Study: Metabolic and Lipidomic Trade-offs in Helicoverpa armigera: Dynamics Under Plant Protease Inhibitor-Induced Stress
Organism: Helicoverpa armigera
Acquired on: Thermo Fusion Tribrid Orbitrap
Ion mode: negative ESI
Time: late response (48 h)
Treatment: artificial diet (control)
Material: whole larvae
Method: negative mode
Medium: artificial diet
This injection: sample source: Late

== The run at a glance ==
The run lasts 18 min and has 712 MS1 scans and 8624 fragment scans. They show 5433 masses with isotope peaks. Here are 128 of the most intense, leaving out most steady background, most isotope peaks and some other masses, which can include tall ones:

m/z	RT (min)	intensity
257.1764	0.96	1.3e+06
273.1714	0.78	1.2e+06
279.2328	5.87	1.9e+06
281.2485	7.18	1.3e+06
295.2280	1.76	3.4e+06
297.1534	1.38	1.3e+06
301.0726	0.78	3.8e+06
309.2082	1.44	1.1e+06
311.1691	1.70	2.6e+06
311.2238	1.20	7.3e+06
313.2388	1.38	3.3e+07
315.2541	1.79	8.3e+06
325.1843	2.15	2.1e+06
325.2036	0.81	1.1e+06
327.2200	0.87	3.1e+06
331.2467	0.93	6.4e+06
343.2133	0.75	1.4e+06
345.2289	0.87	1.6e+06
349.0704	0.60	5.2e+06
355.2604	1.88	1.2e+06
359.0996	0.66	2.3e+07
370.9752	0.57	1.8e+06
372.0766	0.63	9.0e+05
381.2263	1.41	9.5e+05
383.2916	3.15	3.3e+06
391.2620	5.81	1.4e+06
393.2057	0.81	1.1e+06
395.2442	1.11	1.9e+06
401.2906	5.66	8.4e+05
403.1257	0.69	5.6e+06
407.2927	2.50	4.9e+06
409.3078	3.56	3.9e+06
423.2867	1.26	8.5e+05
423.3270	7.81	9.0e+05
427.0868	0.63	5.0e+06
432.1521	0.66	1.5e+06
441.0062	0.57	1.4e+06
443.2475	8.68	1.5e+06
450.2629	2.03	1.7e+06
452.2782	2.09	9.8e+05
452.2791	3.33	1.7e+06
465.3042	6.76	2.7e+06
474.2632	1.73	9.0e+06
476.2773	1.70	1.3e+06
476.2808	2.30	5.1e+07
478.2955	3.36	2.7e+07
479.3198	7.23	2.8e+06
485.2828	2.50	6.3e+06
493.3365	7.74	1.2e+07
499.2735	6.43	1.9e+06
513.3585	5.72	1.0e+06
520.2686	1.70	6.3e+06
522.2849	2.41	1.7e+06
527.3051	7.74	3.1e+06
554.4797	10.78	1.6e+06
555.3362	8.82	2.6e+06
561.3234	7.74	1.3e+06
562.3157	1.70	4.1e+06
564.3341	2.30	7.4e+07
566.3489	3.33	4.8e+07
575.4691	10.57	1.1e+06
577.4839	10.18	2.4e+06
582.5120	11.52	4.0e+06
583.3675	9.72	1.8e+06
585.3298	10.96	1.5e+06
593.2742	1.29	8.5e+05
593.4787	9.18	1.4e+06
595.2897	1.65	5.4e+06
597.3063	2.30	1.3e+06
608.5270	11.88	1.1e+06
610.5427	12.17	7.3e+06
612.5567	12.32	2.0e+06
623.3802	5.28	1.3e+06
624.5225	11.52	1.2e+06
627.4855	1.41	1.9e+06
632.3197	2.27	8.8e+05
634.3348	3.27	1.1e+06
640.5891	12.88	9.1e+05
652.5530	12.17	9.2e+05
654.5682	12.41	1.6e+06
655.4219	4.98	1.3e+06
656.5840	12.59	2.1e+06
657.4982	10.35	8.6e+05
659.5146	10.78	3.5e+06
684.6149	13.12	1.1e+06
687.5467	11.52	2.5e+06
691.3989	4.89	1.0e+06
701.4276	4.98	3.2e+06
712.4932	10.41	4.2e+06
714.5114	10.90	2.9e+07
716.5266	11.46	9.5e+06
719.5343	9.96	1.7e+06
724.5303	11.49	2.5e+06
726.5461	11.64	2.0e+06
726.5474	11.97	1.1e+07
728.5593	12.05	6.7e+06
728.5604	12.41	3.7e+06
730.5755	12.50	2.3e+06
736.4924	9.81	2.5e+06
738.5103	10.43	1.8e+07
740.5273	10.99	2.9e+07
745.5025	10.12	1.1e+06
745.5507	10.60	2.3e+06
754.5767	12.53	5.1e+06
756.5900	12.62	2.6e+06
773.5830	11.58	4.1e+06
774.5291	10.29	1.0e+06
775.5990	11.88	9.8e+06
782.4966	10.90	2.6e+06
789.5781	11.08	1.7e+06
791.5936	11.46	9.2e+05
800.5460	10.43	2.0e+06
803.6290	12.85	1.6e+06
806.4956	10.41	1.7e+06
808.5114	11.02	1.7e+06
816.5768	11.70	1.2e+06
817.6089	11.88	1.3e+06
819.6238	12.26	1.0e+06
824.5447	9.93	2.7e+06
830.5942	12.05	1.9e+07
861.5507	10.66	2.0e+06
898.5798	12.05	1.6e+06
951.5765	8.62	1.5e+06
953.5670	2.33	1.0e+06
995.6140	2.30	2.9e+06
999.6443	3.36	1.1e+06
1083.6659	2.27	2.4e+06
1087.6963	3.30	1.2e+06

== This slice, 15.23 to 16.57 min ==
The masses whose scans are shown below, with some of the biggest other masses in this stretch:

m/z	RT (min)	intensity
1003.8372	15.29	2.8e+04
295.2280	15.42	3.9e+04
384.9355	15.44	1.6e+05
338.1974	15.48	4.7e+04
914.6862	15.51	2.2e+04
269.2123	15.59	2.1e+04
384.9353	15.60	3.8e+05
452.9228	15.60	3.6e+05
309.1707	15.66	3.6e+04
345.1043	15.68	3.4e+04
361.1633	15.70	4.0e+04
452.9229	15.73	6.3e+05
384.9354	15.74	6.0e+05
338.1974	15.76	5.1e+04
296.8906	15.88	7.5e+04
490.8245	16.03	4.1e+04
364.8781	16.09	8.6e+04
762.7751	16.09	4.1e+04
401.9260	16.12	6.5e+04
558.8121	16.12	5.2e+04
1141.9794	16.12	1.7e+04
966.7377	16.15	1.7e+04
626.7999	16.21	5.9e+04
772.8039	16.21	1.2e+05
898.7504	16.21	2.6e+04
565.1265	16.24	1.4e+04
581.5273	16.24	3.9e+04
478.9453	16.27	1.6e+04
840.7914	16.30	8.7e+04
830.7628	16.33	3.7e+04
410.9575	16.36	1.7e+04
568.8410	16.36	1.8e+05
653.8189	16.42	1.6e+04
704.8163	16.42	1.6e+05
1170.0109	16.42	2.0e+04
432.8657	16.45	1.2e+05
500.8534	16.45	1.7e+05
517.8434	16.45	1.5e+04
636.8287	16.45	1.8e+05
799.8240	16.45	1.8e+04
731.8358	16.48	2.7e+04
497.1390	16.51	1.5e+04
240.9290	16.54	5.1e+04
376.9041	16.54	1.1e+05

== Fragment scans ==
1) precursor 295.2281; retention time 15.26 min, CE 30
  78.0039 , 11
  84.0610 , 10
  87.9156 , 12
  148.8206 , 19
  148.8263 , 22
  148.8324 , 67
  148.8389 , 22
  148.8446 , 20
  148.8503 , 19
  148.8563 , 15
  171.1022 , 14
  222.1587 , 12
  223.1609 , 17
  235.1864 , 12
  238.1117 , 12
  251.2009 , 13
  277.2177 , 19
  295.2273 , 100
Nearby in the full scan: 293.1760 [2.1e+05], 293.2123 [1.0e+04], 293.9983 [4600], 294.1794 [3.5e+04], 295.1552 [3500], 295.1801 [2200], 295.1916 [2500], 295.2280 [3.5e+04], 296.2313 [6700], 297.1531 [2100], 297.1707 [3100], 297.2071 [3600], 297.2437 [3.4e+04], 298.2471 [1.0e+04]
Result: Ion formula C18H31O3-; adduct and structure open. This scan alone may not settle the call. Some main peaks are unassigned, so the spectrum may be mixed.

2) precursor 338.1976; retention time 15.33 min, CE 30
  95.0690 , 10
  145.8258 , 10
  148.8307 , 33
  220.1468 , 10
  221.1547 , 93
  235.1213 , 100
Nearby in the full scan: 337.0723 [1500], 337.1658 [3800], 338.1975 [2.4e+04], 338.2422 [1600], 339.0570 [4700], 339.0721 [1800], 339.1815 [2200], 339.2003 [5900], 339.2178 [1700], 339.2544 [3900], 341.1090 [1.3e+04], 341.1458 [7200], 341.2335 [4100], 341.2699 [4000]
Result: Tentative composition C18H28NO5-. This scan alone may not settle the call. Estimated probability 0.72.
Peak formulas, by exact mass:
  235.1213 C13H17NO3-•
  221.1547 C14H21O2- loss of C4H7NO3

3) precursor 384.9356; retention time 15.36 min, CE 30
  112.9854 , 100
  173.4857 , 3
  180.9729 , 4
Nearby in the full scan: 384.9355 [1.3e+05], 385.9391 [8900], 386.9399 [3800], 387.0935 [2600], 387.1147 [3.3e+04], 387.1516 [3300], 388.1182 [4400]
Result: Likely salt cluster ion: C6O6F9Na2-. Estimated probability 0.96.

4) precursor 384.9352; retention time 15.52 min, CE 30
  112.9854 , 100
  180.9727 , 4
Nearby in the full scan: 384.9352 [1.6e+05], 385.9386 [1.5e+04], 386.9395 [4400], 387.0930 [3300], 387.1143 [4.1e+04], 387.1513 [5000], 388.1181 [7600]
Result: Likely salt cluster ion: C6O6F9Na2-. Estimated probability 0.96.

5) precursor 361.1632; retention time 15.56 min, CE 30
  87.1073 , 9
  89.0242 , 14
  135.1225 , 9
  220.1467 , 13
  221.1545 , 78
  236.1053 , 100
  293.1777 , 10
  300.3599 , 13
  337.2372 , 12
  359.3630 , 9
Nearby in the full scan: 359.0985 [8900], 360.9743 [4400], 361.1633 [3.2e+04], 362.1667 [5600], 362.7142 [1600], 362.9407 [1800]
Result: Tentatively CC(C)(C)C1=CC(O)(CCC(=O)O)C=C(C(C)(C)C)C1=O (C17H26O4, [M-H+HCOONa]-). This ion alone may not settle the call. Estimated probability 0.60.
Peak formulas, by exact mass:
  236.1053 C13H16O4-•
  221.1545 C14H21O2- loss of C4H5NaO4
  220.1467 C14H20O2-•
  89.0242 C3H5O3-

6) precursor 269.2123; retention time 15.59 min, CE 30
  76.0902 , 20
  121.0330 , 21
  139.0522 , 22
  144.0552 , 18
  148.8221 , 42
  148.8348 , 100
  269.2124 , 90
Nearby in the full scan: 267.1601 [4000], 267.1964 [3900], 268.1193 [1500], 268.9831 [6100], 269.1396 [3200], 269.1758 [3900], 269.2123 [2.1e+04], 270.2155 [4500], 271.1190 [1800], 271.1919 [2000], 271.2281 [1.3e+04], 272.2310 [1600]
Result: Tentative composition C16H29O3-. This scan alone may not settle the call. Some main peaks are unassigned, so the spectrum may be mixed.

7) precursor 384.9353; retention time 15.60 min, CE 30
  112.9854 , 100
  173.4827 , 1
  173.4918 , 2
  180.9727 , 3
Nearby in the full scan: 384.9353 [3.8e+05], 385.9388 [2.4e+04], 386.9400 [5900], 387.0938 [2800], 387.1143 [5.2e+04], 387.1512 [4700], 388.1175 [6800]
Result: Likely salt cluster ion: C6O6F9Na2-. Estimated probability 0.96.

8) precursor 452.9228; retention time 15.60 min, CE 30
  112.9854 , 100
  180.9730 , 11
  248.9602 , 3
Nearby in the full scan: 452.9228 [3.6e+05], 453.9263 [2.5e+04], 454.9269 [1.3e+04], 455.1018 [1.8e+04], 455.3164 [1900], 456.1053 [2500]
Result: Likely salt cluster ion: C7H7O14Na6-. Estimated probability 0.96.

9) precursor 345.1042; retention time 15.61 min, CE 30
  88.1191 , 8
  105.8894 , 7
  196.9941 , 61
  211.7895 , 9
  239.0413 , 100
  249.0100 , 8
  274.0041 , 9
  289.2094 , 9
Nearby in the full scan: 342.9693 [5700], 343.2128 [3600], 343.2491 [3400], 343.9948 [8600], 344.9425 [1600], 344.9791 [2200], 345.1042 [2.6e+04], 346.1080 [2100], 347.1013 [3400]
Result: Tentative composition C11H21O12-. This ion alone may not settle the call. Estimated probability 0.70.
Peak formulas, by exact mass:
  239.0413 C7H11O9- loss of C4H10O3

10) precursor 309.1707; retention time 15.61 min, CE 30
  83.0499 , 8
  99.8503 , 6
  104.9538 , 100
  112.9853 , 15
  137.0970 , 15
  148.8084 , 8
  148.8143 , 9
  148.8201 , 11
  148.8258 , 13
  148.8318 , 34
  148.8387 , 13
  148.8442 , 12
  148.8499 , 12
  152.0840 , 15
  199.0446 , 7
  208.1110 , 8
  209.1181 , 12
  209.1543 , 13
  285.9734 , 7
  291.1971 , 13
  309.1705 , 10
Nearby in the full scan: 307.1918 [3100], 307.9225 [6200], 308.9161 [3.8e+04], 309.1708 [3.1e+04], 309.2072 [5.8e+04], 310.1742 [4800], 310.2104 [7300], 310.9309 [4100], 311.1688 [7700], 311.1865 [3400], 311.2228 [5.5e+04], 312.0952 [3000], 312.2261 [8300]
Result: Tentative composition C17H25O5-. The call may need more than this one scan. Some main peaks are unassigned, so the spectrum may be mixed. The spectrum may be mixed.

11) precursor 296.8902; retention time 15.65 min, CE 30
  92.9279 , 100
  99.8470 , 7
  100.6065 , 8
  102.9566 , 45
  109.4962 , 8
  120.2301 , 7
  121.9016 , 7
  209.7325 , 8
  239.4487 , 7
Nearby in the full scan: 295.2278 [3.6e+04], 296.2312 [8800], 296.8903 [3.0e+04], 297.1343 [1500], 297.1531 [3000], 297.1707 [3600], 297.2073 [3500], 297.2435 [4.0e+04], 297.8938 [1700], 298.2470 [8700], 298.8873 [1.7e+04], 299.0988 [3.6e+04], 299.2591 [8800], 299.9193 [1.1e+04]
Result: Likely salt cluster ion: C3H3O6Cl2Na4-. This scan alone may not settle the call. Estimated probability 0.92. The spectrum may be mixed.

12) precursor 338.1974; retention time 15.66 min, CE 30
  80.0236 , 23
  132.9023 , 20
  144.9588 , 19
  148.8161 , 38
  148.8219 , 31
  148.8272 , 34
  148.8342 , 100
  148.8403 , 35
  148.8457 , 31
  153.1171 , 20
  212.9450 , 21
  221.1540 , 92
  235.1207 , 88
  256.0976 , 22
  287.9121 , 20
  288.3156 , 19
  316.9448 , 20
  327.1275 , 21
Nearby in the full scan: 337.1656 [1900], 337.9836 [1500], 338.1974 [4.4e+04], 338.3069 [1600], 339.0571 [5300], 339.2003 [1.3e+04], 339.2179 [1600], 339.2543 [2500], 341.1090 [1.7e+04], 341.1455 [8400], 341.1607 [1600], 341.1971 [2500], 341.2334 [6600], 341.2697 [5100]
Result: Tentative composition C18H28NO5-. This scan alone may not settle the call. Some main peaks are unassigned, so the spectrum may be mixed.

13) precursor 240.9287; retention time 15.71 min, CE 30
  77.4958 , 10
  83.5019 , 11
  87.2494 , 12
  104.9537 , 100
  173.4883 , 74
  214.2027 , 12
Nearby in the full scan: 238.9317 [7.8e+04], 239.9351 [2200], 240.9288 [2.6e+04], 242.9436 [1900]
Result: Reads as inorganic or metal-containing ion. This scan alone may not settle the call. Estimated probability 0.78.

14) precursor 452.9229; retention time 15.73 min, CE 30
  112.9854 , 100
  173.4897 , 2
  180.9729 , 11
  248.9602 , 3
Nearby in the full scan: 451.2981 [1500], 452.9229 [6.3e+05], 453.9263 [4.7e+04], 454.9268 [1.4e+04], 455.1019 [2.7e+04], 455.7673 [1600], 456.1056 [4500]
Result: Likely salt cluster ion: C7H7O14Na6-. Estimated probability 0.96.

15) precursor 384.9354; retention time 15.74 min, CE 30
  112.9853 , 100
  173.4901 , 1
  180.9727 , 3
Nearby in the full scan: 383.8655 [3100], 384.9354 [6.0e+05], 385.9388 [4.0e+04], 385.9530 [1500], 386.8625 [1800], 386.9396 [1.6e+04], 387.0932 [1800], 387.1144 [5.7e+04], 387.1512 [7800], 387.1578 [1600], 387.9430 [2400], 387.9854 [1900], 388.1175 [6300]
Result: Likely salt cluster ion: C6O6F9Na2-. Estimated probability 0.96.

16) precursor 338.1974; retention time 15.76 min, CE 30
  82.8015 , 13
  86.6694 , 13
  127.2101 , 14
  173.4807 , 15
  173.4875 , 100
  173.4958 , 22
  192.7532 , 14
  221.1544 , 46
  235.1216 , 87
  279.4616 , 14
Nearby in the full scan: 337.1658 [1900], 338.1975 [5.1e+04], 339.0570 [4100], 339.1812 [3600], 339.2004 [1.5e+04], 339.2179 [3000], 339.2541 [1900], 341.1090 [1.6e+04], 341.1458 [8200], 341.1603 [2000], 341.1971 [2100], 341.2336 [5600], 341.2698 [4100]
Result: Tentative composition C18H28NO5-. This scan alone may not settle the call. Some main peaks are unassigned, so the spectrum may be mixed.

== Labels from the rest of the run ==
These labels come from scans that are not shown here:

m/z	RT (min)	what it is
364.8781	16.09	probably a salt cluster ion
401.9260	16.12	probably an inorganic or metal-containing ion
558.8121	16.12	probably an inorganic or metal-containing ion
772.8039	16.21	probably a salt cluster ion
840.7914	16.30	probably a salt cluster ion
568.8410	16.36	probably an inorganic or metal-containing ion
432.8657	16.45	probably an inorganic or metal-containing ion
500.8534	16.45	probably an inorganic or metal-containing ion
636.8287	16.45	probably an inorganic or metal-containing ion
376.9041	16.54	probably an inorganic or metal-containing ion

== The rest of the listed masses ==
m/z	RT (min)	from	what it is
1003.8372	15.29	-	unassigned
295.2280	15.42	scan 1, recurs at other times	probably C18H31O3- (the spectrum may be mixed) (perhaps background, or a peak's tail)
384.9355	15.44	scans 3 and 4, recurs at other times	probably a salt cluster ion (perhaps background, or a peak's tail)
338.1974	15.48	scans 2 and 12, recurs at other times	tentatively C18H28NO5- (perhaps background, or a peak's tail)
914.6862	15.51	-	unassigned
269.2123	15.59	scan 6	tentatively C16H29O3- (the spectrum may be mixed)
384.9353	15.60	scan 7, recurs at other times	probably a salt cluster ion (perhaps background, or a peak's tail)
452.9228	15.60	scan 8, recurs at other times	probably a salt cluster ion (perhaps background, or a peak's tail)
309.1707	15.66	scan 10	tentatively C17H25O5- (the spectrum may be mixed)
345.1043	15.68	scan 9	tentatively C11H21O12-
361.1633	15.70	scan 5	tentatively CC(C)(C)C1=CC(O)(CCC(=O)O)C=C(C(C)(C)C)C1=O, C17H26O4 [M-H+HCOONa]-, usually a lab contaminant
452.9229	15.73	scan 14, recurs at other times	probably a salt cluster ion (perhaps background, or a peak's tail)
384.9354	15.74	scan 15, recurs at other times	probably a salt cluster ion (perhaps background, or a peak's tail)
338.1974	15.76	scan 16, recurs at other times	tentatively C18H28NO5- (the spectrum may be mixed) (perhaps background, or a peak's tail)
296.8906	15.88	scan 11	probably a salt cluster ion
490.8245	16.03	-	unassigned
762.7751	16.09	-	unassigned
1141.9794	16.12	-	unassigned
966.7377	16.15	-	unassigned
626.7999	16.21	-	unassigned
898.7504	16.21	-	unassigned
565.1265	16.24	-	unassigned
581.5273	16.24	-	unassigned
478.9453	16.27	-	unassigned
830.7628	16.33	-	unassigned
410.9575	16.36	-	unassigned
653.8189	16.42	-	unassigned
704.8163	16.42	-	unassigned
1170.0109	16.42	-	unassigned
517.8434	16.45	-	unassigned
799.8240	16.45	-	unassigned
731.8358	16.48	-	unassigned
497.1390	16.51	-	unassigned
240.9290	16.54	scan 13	probably an inorganic or metal-containing ion